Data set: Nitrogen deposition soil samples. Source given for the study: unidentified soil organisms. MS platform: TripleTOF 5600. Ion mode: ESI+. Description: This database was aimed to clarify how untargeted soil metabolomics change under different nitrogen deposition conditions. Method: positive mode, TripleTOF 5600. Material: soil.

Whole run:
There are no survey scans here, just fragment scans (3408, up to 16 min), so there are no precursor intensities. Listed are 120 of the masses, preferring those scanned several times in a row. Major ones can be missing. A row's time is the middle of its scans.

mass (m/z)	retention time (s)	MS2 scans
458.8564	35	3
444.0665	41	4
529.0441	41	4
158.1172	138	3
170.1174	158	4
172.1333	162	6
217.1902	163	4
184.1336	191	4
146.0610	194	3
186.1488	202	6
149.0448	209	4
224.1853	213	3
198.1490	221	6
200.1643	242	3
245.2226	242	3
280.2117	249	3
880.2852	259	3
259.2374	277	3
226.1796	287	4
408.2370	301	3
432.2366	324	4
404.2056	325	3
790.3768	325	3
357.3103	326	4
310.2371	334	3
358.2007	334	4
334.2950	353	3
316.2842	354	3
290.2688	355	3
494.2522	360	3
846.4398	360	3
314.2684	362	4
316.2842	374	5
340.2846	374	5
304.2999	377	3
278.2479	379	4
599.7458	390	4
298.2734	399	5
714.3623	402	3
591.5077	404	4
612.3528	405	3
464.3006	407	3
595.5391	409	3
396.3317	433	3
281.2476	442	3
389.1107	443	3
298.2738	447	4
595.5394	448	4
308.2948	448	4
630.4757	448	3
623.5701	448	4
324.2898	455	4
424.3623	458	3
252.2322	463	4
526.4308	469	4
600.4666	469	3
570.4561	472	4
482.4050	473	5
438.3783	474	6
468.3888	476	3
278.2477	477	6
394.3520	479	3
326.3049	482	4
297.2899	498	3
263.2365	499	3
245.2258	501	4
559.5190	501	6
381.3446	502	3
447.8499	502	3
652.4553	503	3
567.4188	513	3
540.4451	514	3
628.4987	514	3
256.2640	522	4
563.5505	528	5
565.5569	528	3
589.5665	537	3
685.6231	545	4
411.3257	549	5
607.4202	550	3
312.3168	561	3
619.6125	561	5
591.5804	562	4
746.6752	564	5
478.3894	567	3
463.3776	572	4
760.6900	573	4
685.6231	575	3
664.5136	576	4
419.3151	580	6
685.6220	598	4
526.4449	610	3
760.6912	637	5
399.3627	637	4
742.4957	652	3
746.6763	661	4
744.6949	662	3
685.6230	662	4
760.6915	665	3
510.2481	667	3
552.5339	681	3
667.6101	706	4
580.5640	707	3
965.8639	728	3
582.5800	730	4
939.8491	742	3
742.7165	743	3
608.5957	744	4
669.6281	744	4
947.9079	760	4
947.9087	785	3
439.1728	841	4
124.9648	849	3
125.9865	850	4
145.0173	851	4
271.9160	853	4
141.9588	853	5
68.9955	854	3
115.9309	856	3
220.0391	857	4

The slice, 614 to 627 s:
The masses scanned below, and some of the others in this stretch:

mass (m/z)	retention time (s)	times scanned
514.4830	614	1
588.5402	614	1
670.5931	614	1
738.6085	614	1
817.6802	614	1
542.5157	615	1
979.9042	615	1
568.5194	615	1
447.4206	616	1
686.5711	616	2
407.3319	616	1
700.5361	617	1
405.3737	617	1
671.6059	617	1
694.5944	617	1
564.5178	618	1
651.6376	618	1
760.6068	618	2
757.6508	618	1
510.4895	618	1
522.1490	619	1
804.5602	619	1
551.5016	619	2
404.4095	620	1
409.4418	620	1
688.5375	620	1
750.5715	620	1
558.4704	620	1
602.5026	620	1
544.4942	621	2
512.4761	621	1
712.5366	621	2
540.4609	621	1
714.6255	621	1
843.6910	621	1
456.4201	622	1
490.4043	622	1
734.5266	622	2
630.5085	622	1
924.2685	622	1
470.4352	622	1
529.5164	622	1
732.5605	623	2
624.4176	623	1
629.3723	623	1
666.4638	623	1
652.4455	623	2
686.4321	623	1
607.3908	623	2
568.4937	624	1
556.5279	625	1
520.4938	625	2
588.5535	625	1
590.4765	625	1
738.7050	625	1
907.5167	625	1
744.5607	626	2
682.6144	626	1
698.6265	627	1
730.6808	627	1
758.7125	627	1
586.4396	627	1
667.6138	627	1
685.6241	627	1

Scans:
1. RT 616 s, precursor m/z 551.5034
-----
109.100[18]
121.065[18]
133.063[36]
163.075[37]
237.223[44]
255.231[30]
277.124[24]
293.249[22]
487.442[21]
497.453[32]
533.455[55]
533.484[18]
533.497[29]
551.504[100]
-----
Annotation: Ion formula probably C35H67O4+.

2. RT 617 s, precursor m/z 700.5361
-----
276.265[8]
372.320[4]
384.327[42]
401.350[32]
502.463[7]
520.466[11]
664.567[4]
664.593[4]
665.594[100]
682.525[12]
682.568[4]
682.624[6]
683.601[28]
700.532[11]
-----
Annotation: Neutral losses: H2O to 682.525. Ion formula probably C39H74NO9+. Some main peaks are unassigned, so the spectrum may be mixed.

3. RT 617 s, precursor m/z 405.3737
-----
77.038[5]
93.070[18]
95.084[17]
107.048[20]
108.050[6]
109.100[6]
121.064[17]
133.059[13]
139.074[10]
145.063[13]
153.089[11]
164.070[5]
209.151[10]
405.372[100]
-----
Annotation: Small ions: 93.070 C7H9+, 77.038 C6H5+.

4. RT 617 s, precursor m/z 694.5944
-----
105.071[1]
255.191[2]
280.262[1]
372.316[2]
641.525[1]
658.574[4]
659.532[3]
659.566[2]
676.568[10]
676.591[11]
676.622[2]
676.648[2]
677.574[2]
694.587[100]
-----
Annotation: Neutral losses: 2 H2O to 658.574. Small ions: 105.071 C8H9+. Ranked ion formulas (unconfirmed): C42H80NO6+ 0.16.

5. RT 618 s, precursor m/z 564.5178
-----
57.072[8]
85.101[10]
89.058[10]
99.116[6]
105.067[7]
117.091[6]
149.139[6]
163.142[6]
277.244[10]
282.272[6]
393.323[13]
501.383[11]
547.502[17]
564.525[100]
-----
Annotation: Small ions: 149.139 C5H17N4O+, 117.091 C6H13O2+, 99.116 C7H15+, 85.101 C6H13+.

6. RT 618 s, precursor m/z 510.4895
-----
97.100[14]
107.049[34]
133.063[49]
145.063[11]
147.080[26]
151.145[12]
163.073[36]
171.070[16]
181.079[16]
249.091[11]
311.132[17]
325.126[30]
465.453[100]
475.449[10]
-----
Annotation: Small ions: 97.100 C7H13+.

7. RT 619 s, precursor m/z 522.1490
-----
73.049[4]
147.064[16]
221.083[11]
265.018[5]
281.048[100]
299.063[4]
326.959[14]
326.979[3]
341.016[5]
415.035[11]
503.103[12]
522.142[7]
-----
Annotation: Likely siloxane background ion.

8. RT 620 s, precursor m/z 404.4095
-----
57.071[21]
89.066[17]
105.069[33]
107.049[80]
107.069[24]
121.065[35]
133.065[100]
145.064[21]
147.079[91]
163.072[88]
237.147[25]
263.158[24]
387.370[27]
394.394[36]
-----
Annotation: No confident match or formula.

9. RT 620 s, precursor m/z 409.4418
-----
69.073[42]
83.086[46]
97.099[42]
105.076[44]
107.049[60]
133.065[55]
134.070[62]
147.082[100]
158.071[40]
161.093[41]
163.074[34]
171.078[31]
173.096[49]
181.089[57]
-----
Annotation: Small ions: 158.071 C9H8N3+, 83.086 C6H11+.

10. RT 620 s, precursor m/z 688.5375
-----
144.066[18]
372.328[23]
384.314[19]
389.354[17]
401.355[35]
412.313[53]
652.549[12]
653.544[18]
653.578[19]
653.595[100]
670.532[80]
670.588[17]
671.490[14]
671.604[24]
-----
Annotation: Neutral losses: H2O to 670.532. Small ions: 144.066 C6H10NO3+.

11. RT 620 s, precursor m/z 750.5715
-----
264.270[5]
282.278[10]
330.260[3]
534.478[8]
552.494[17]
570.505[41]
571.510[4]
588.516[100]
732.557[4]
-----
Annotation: Tentatively the lipid HexCer 34:0;O5 (C40H79NO11, [M+H]+).

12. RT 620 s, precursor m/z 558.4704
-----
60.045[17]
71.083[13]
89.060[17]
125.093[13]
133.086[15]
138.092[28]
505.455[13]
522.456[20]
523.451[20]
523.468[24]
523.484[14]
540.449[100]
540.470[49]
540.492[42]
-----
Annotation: Small ions: 138.092 C8H12NO+, 89.060 C4H9O2+, 60.045 C2H6NO+. Often a marker: 89.060 (polyethylene glycol unit); isomers are possible.

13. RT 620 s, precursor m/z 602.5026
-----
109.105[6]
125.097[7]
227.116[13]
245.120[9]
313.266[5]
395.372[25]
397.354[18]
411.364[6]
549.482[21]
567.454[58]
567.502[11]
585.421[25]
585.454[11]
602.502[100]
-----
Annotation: Small ions: 125.097 C8H13O+.

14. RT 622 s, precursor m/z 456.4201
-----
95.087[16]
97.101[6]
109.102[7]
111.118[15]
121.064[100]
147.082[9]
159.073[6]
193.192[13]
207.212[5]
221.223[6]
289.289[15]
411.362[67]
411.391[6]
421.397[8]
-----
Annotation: Assigned product ions: 411.362 C29H47O+, 121.064 C8H9O+, 95.087 C7H11+. Ion formula C31H54NO+; adduct and structure open.

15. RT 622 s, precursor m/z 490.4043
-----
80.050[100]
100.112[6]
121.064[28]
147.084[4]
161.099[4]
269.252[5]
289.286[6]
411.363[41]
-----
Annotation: Ion formula probably C34H52NO+.

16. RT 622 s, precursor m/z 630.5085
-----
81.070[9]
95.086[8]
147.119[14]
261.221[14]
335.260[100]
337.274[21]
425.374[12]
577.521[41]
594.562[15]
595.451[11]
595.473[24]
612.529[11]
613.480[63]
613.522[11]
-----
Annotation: [M+NH4]+ of DG 18:3_18:3, C39H64O5 (rule-based lipid annotation).

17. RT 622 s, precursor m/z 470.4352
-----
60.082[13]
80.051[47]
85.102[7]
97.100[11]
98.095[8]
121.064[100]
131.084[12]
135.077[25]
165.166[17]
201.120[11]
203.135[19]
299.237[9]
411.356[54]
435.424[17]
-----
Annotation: Small ions: 85.102 C6H13+, 60.082 C3H10N+.

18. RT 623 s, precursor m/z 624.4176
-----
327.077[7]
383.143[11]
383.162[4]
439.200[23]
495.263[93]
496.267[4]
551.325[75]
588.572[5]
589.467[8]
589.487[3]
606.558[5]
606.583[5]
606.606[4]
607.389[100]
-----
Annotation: Ion formula probably C38H59NO4P+. Another ion of the same compound would help confirm this.

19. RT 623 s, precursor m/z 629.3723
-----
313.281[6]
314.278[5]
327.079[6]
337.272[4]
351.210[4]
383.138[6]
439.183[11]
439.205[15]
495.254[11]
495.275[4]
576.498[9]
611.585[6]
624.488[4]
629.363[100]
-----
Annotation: Unknown.

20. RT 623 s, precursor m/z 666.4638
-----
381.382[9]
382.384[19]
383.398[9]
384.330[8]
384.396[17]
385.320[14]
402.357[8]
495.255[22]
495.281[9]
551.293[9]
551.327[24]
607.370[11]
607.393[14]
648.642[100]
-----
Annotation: Neutral losses: C3H9N to 607.393.

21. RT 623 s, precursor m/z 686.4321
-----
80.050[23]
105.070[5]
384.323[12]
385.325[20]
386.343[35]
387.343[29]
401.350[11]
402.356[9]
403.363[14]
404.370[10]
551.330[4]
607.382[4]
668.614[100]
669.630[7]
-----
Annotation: Small ions: 105.070 C8H9+, 80.050 C5H6N+.

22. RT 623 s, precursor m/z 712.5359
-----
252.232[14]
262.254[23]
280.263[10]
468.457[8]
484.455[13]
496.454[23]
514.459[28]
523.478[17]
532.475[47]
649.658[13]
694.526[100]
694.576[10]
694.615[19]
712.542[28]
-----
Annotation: Lipid HexCer 34:3;O3 (C40H73NO9, [M+H]+); chains and positions are not fixed.

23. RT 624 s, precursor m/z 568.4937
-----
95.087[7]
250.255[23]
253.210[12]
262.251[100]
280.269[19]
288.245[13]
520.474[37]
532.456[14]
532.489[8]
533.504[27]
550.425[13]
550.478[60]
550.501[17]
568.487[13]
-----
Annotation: Ion formula C34H66NO5+; adduct and structure open. A better scan would help confirm this.

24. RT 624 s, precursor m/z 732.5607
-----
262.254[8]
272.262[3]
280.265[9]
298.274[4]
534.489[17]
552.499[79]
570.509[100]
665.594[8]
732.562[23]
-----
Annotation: Comes out with scan 11, and the two masses fit one molecule, C40H79NO11, as [M+H]+ there and [M+H-H2O]+ here. From this scan alone: Neutral losses: C6H10O5 to 570.509, C6H12O6 to 552.499. Tentatively the lipid HexCer 34:1;O4 (C40H77NO10, [M+H]+).

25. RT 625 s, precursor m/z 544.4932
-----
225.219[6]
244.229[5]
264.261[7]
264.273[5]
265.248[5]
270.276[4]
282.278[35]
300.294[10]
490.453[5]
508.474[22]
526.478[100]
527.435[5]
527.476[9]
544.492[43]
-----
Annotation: Neutral losses: 2 H2O to 508.474. Ion formula probably C32H66NO5+. Another ion of the same compound would help confirm this.

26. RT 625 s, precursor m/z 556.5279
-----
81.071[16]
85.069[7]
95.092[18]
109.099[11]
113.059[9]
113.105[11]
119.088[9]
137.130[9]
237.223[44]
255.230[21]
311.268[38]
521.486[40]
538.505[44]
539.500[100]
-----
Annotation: Neutral losses: NH3 to 539.500. Ion formula probably C34H70NO4+. A better scan would help confirm this.

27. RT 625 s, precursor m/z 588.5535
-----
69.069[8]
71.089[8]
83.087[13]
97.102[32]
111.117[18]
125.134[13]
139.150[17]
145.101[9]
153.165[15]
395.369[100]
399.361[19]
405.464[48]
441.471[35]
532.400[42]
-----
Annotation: Small ions: 153.165 C11H21+, 145.101 C11H13+, 111.117 C8H15+, 97.102 C7H13+, 69.069 C5H9+.

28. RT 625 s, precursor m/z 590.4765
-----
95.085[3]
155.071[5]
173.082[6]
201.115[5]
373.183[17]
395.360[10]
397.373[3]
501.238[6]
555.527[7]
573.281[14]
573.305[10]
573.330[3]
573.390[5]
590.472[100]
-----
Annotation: Small ions: 155.071 C8H11O3+, 95.085 C7H11+.

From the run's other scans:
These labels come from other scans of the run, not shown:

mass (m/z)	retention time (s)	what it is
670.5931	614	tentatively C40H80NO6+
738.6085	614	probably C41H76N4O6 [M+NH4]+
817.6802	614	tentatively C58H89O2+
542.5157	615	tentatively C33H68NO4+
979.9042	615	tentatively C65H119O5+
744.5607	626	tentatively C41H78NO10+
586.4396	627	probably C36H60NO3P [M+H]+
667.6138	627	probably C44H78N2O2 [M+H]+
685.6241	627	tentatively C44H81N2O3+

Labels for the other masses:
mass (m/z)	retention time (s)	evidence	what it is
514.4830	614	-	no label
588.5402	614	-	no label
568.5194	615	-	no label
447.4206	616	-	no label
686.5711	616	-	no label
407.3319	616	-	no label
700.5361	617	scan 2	tentatively C39H74NO9+ (the spectrum may be mixed)
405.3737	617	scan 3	no label
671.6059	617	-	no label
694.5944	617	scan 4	no label
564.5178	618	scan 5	no label
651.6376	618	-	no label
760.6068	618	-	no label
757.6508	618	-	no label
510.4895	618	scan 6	no label
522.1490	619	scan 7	probably a siloxane background ion
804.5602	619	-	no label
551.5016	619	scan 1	tentatively C35H67O4+
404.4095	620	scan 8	no label
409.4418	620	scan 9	no label
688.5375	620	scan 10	no label
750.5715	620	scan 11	tentatively HexCer 34:0;O5, C40H79NO11 [M+H]+
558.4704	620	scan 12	no label
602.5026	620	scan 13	no label
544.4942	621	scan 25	tentatively C32H66NO5+
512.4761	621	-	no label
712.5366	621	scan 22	HexCer 34:3;O3, C40H73NO9 [M+H]+
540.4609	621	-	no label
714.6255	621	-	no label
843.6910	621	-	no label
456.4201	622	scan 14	C31H54NO+
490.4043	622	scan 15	tentatively C34H52NO+
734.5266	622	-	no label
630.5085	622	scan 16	DG 18:3_18:3, C39H64O5 [M+NH4]+
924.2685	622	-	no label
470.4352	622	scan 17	no label
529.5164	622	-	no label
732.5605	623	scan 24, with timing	tentatively HexCer 34:1;O4, C40H77NO10 [M+H]+, though it may just be [M+H-H2O]+ of the molecule that gives 750.5715 (tentatively HexCer 34:0;O5)
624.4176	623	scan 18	tentatively C38H59NO4P+
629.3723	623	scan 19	no label
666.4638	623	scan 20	no label
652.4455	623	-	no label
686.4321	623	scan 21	no label
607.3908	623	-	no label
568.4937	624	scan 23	probably C34H66NO5+
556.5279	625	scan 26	tentatively C34H70NO4+
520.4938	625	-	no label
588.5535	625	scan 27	no label
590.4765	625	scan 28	no label
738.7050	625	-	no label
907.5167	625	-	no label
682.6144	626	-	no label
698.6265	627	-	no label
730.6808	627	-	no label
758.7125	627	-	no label